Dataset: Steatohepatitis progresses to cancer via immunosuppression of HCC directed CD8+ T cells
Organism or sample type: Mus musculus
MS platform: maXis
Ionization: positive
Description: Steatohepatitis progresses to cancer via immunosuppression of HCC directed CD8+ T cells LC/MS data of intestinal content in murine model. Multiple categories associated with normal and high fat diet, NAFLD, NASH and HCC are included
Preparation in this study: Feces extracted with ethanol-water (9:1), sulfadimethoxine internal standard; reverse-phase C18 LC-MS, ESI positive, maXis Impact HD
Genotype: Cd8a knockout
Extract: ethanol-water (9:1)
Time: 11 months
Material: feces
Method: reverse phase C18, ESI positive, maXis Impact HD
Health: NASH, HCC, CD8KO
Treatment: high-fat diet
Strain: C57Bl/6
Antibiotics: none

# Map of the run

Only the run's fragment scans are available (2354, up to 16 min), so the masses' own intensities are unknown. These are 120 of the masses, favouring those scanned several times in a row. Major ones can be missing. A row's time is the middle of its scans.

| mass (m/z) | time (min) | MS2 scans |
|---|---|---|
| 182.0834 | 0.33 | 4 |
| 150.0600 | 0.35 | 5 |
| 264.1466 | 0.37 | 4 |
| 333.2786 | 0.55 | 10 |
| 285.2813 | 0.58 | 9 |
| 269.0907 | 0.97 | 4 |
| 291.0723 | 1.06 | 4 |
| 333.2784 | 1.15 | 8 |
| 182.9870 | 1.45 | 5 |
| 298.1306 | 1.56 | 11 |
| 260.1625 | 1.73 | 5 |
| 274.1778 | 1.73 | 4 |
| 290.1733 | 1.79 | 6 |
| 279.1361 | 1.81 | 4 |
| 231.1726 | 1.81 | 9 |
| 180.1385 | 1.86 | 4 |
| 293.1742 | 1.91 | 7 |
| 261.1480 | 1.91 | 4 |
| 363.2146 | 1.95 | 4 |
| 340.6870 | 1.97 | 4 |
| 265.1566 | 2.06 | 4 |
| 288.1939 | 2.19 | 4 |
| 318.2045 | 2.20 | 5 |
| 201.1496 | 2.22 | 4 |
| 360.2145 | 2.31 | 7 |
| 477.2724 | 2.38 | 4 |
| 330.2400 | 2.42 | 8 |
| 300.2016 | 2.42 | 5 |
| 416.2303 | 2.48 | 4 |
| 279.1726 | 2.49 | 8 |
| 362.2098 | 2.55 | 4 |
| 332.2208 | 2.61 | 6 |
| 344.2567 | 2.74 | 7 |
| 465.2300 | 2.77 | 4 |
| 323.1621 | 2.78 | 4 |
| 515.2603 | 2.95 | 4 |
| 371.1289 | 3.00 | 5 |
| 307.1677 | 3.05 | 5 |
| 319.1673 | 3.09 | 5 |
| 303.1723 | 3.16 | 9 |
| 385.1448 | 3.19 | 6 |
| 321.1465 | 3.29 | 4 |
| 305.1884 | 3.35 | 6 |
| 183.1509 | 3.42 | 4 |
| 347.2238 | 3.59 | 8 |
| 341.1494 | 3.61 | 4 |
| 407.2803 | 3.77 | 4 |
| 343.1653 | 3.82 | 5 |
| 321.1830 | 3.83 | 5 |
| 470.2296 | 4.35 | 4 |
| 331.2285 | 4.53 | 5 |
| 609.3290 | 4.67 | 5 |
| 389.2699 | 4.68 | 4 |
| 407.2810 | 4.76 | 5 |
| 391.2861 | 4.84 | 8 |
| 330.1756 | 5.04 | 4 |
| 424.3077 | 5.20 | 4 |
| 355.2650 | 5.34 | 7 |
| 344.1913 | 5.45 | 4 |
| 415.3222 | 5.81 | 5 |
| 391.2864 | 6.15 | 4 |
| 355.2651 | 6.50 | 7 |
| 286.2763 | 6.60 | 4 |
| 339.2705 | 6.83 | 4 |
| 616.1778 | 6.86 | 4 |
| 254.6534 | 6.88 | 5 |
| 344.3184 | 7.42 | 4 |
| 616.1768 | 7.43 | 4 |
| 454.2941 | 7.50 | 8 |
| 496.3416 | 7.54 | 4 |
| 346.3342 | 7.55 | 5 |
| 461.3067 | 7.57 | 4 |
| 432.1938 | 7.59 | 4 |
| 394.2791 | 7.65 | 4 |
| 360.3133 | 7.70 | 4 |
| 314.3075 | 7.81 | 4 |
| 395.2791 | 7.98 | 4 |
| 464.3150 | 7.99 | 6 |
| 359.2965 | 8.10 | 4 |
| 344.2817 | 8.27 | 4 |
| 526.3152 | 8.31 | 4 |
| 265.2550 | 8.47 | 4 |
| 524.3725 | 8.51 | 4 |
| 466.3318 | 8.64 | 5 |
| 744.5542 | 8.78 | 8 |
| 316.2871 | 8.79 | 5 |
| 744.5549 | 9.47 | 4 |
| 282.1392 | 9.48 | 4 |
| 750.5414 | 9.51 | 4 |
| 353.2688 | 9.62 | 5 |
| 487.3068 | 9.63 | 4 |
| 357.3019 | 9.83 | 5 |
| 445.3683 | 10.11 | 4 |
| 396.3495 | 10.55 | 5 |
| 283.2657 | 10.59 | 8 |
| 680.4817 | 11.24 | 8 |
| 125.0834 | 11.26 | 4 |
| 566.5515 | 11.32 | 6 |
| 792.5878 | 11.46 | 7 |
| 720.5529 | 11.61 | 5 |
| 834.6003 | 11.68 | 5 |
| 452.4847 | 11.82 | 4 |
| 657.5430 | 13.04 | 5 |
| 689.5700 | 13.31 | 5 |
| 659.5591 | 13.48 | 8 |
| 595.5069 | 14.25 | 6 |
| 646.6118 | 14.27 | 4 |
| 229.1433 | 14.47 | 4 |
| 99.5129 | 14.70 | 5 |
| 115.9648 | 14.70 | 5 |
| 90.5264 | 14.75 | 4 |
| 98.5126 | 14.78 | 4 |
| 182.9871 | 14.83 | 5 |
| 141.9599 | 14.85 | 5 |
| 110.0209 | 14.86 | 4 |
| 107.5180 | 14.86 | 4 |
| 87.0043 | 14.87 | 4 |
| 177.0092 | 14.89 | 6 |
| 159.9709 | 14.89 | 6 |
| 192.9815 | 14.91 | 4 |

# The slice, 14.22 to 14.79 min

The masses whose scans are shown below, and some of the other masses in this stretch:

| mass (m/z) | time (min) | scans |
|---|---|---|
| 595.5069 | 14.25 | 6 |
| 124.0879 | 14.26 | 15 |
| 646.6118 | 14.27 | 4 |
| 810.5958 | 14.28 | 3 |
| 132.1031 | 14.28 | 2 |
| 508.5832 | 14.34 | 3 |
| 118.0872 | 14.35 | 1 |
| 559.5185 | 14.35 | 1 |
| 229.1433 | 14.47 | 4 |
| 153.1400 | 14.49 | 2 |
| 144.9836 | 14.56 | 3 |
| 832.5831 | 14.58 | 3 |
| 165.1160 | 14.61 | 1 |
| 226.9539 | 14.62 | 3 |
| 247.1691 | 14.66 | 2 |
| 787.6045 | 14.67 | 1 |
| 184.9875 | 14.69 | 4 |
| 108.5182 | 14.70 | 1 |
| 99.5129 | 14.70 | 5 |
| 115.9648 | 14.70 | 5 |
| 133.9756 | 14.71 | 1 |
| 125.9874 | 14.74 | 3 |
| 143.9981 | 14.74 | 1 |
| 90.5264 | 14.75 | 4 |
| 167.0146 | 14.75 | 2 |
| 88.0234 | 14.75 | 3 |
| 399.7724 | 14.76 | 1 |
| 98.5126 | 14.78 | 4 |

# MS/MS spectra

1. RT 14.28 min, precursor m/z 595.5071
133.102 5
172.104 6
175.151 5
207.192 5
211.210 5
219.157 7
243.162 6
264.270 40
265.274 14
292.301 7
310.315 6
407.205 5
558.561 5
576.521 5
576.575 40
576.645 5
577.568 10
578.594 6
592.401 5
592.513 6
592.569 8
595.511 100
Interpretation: Low-mass fragments fit 133.102 C10H13+.

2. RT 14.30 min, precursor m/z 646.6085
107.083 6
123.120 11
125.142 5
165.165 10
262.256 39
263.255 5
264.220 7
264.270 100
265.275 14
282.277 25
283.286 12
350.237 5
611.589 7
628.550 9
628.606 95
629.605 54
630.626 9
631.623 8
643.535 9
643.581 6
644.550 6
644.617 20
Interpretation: Likely formula C42H79NO3 ([M+H]+, ion C42H80NO3+). Class: Sphingolipids.
Peaks:
- 165.165: C12H21+
- 264.270: C18H34N+
- 282.277: C18H36NO+
- 628.606: C42H78NO2+ (H2O lost)

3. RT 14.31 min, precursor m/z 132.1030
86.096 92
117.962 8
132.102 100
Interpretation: Likely formula C6H13NO2 ([M+H]+, ion C6H14NO2+).
Structure candidates for C6H13NO2 [M+H]+, most likely first:
- Isoleucine, CCC(C)C(N)C(=O)O, p=10%
- Leucine, CC(C)CC(N)C(=O)O, p=5%
- other, p=85%
Peaks:
- 86.096: C5H12N+ (CH2O2 lost)
- 132.102: C6H14NO2+ precursor

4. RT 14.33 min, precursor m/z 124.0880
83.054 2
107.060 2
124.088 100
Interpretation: Best ion formula, uncertain: C6H10N3+. This scan alone may not settle the call.
Structure candidates for C6H9N3 [M+H]+, most likely first:
- 2-amino-4,6-dimethylpyrimidine, Cc1cc(C)nc(N)n1, p=20%
- 2,5-dimethylpyrimidin-4-amine, Cc1ncc(C)c(N)n1, p=5%
- benzene-1,2,4-triamine, Nc1ccc(N)c(N)c1, p=5%
- other, p=70%
Peaks:
- 107.060: C6H7N2+ (NH3 lost)
- 124.088: C6H10N3+ precursor

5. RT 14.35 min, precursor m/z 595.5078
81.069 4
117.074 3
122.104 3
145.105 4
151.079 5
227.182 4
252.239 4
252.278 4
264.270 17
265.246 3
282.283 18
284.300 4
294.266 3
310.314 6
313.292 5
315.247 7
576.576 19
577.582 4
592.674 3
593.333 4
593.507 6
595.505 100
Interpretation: Best ion formula, uncertain: C40H67O3+. Another ion of the same compound would help confirm this.

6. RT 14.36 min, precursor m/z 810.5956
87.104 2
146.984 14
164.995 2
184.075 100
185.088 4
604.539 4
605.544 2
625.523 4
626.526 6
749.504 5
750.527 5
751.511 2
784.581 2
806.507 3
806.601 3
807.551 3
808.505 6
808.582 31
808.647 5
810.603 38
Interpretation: Likely formula C46H84NO8P ([M+H]+, ion C46H85NO8P+). Class: Glycerophospholipids.
Peaks:
- 146.984: C4H4O4P+
- 604.539: C35H75NO4P+
- 810.603: C46H85NO8P+ precursor

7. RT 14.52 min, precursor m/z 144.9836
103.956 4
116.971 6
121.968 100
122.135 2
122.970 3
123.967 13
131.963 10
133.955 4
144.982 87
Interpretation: Best ion formula, uncertain: C5H2N2NaS+. This scan alone may not settle the call. Some main peaks are unassigned, so the spectrum may be mixed.

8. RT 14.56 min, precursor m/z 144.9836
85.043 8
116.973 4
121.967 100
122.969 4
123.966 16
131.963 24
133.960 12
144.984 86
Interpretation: Best ion formula, uncertain: C5H2N2NaS+. This scan alone may not settle the call. Some main peaks are unassigned, so the spectrum may be mixed.

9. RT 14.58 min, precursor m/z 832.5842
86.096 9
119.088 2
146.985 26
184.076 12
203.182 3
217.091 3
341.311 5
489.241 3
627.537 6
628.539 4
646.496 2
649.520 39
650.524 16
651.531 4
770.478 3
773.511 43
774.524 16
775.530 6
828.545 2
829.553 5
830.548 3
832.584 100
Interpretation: Best ion formula, uncertain: C46H84NNaO8P+. Class: Glycerophospholipids.
Peaks:
- 86.096: C5H12N+
- 146.985: C4H4O4P+
- 184.076: C12H10NO+
- 773.511: C43H75NaO8P+ (C3H9N lost)
- 832.584: C46H84NNaO8P+ precursor

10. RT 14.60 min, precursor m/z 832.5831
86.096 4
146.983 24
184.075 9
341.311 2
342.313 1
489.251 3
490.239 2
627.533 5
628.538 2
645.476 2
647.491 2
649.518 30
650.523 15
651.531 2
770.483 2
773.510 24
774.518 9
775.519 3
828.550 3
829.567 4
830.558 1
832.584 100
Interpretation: Best ion formula, uncertain: C46H84NNaO8P+. Class: Glycerophospholipids.
Peaks:
- 86.096: C5H12N+
- 773.510: C43H75NaO8P+ (C3H9N lost)
- 832.584: C46H84NNaO8P+ precursor

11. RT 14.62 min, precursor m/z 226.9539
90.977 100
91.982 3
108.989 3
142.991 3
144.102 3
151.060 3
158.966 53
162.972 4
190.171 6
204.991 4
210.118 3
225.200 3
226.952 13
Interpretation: Likely salt cluster ion. This scan alone may not settle the call.

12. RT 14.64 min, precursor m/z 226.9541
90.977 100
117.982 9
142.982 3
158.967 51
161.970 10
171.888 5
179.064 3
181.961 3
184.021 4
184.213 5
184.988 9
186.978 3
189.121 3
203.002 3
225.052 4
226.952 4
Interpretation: Likely salt cluster ion.

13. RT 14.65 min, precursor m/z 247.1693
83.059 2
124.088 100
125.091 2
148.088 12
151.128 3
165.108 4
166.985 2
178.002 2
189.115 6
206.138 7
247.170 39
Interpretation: Best ion formula, uncertain: C12H19N6+.
Peaks:
- 124.088: C6H10N3+ (C6H9N3 lost)
- 148.088: C8H10N3+ (C4H9N3 lost)
- 189.115: C10H13N4+ (C2H6N2 lost)
- 206.138: C10H16N5+ (C2H3N lost)

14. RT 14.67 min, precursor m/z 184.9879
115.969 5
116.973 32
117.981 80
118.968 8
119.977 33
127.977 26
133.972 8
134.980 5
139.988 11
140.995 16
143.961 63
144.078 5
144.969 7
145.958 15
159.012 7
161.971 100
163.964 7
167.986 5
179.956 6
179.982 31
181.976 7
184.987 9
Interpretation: Likely inorganic or metal-containing ion.

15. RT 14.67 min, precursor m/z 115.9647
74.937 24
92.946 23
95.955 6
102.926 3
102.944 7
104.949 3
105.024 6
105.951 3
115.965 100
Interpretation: Likely inorganic or metal-containing ion.

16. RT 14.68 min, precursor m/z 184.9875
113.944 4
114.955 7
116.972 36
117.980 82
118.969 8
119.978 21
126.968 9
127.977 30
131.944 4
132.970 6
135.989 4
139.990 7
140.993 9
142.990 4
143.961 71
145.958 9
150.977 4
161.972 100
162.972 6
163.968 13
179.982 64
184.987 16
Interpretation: Likely inorganic or metal-containing ion.

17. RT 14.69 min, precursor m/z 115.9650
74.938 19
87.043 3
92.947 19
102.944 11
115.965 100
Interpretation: Reads as nickel adduct ion (NiC2H4NO+).

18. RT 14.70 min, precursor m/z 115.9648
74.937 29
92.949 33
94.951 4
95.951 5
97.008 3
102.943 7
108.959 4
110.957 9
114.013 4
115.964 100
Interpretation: Likely inorganic or metal-containing ion.

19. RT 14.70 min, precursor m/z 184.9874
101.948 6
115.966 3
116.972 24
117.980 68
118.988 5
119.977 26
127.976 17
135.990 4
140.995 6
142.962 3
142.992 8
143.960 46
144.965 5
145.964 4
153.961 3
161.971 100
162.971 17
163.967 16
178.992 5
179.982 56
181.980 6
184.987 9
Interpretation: Likely inorganic or metal-containing ion.

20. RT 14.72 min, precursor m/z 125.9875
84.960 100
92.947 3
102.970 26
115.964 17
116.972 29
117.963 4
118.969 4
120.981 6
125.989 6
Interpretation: Likely inorganic or metal-containing ion.

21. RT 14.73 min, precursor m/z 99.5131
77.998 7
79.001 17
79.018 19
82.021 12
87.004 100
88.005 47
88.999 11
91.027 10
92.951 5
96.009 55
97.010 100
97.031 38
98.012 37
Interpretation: Unknown.

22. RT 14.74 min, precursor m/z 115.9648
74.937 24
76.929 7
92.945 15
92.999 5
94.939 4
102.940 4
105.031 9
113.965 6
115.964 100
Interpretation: Likely inorganic or metal-containing ion. This scan alone may not settle the call.

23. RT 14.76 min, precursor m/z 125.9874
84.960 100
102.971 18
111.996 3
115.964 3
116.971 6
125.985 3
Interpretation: Likely inorganic or metal-containing ion.

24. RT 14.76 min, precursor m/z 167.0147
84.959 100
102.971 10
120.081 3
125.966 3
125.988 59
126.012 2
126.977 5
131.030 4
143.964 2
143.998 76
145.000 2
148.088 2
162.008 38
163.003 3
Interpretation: Reads as manganese adduct ion (MnC6H10NO+).

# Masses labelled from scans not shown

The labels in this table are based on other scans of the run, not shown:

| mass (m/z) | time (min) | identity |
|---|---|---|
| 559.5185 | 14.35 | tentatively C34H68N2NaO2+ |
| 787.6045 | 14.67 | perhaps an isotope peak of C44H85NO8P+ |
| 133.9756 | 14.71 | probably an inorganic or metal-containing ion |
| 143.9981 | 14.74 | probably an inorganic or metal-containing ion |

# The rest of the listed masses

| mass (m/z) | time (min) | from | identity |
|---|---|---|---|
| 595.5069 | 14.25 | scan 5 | tentatively C40H67O3+ |
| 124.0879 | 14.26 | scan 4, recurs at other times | tentatively C6H10N3+ (perhaps background, or a peak's tail) |
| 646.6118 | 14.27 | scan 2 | probably C42H79NO3 [M+H]+ |
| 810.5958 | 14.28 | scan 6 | probably C46H84NO8P [M+H]+ |
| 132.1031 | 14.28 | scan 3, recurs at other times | probably C6H13NO2 [M+H]+ (perhaps background, or a peak's tail) |
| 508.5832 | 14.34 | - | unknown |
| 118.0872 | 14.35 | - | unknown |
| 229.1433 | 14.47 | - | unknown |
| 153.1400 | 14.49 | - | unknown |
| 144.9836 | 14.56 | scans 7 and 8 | tentatively C5H2N2NaS+ (the spectrum may be mixed) |
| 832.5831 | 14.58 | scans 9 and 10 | tentatively C46H84NNaO8P+ |
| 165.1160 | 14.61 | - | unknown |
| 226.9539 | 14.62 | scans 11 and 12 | probably a salt cluster ion |
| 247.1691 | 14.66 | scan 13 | tentatively C12H19N6+ |
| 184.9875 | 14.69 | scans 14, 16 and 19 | probably an inorganic or metal-containing ion |
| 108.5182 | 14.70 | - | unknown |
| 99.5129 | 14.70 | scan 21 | unknown |
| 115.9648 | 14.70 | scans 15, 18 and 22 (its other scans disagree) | probably an inorganic or metal-containing ion |
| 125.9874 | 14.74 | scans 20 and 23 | probably an inorganic or metal-containing ion |
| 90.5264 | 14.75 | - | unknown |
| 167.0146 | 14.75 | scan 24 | probably a manganese adduct ion |
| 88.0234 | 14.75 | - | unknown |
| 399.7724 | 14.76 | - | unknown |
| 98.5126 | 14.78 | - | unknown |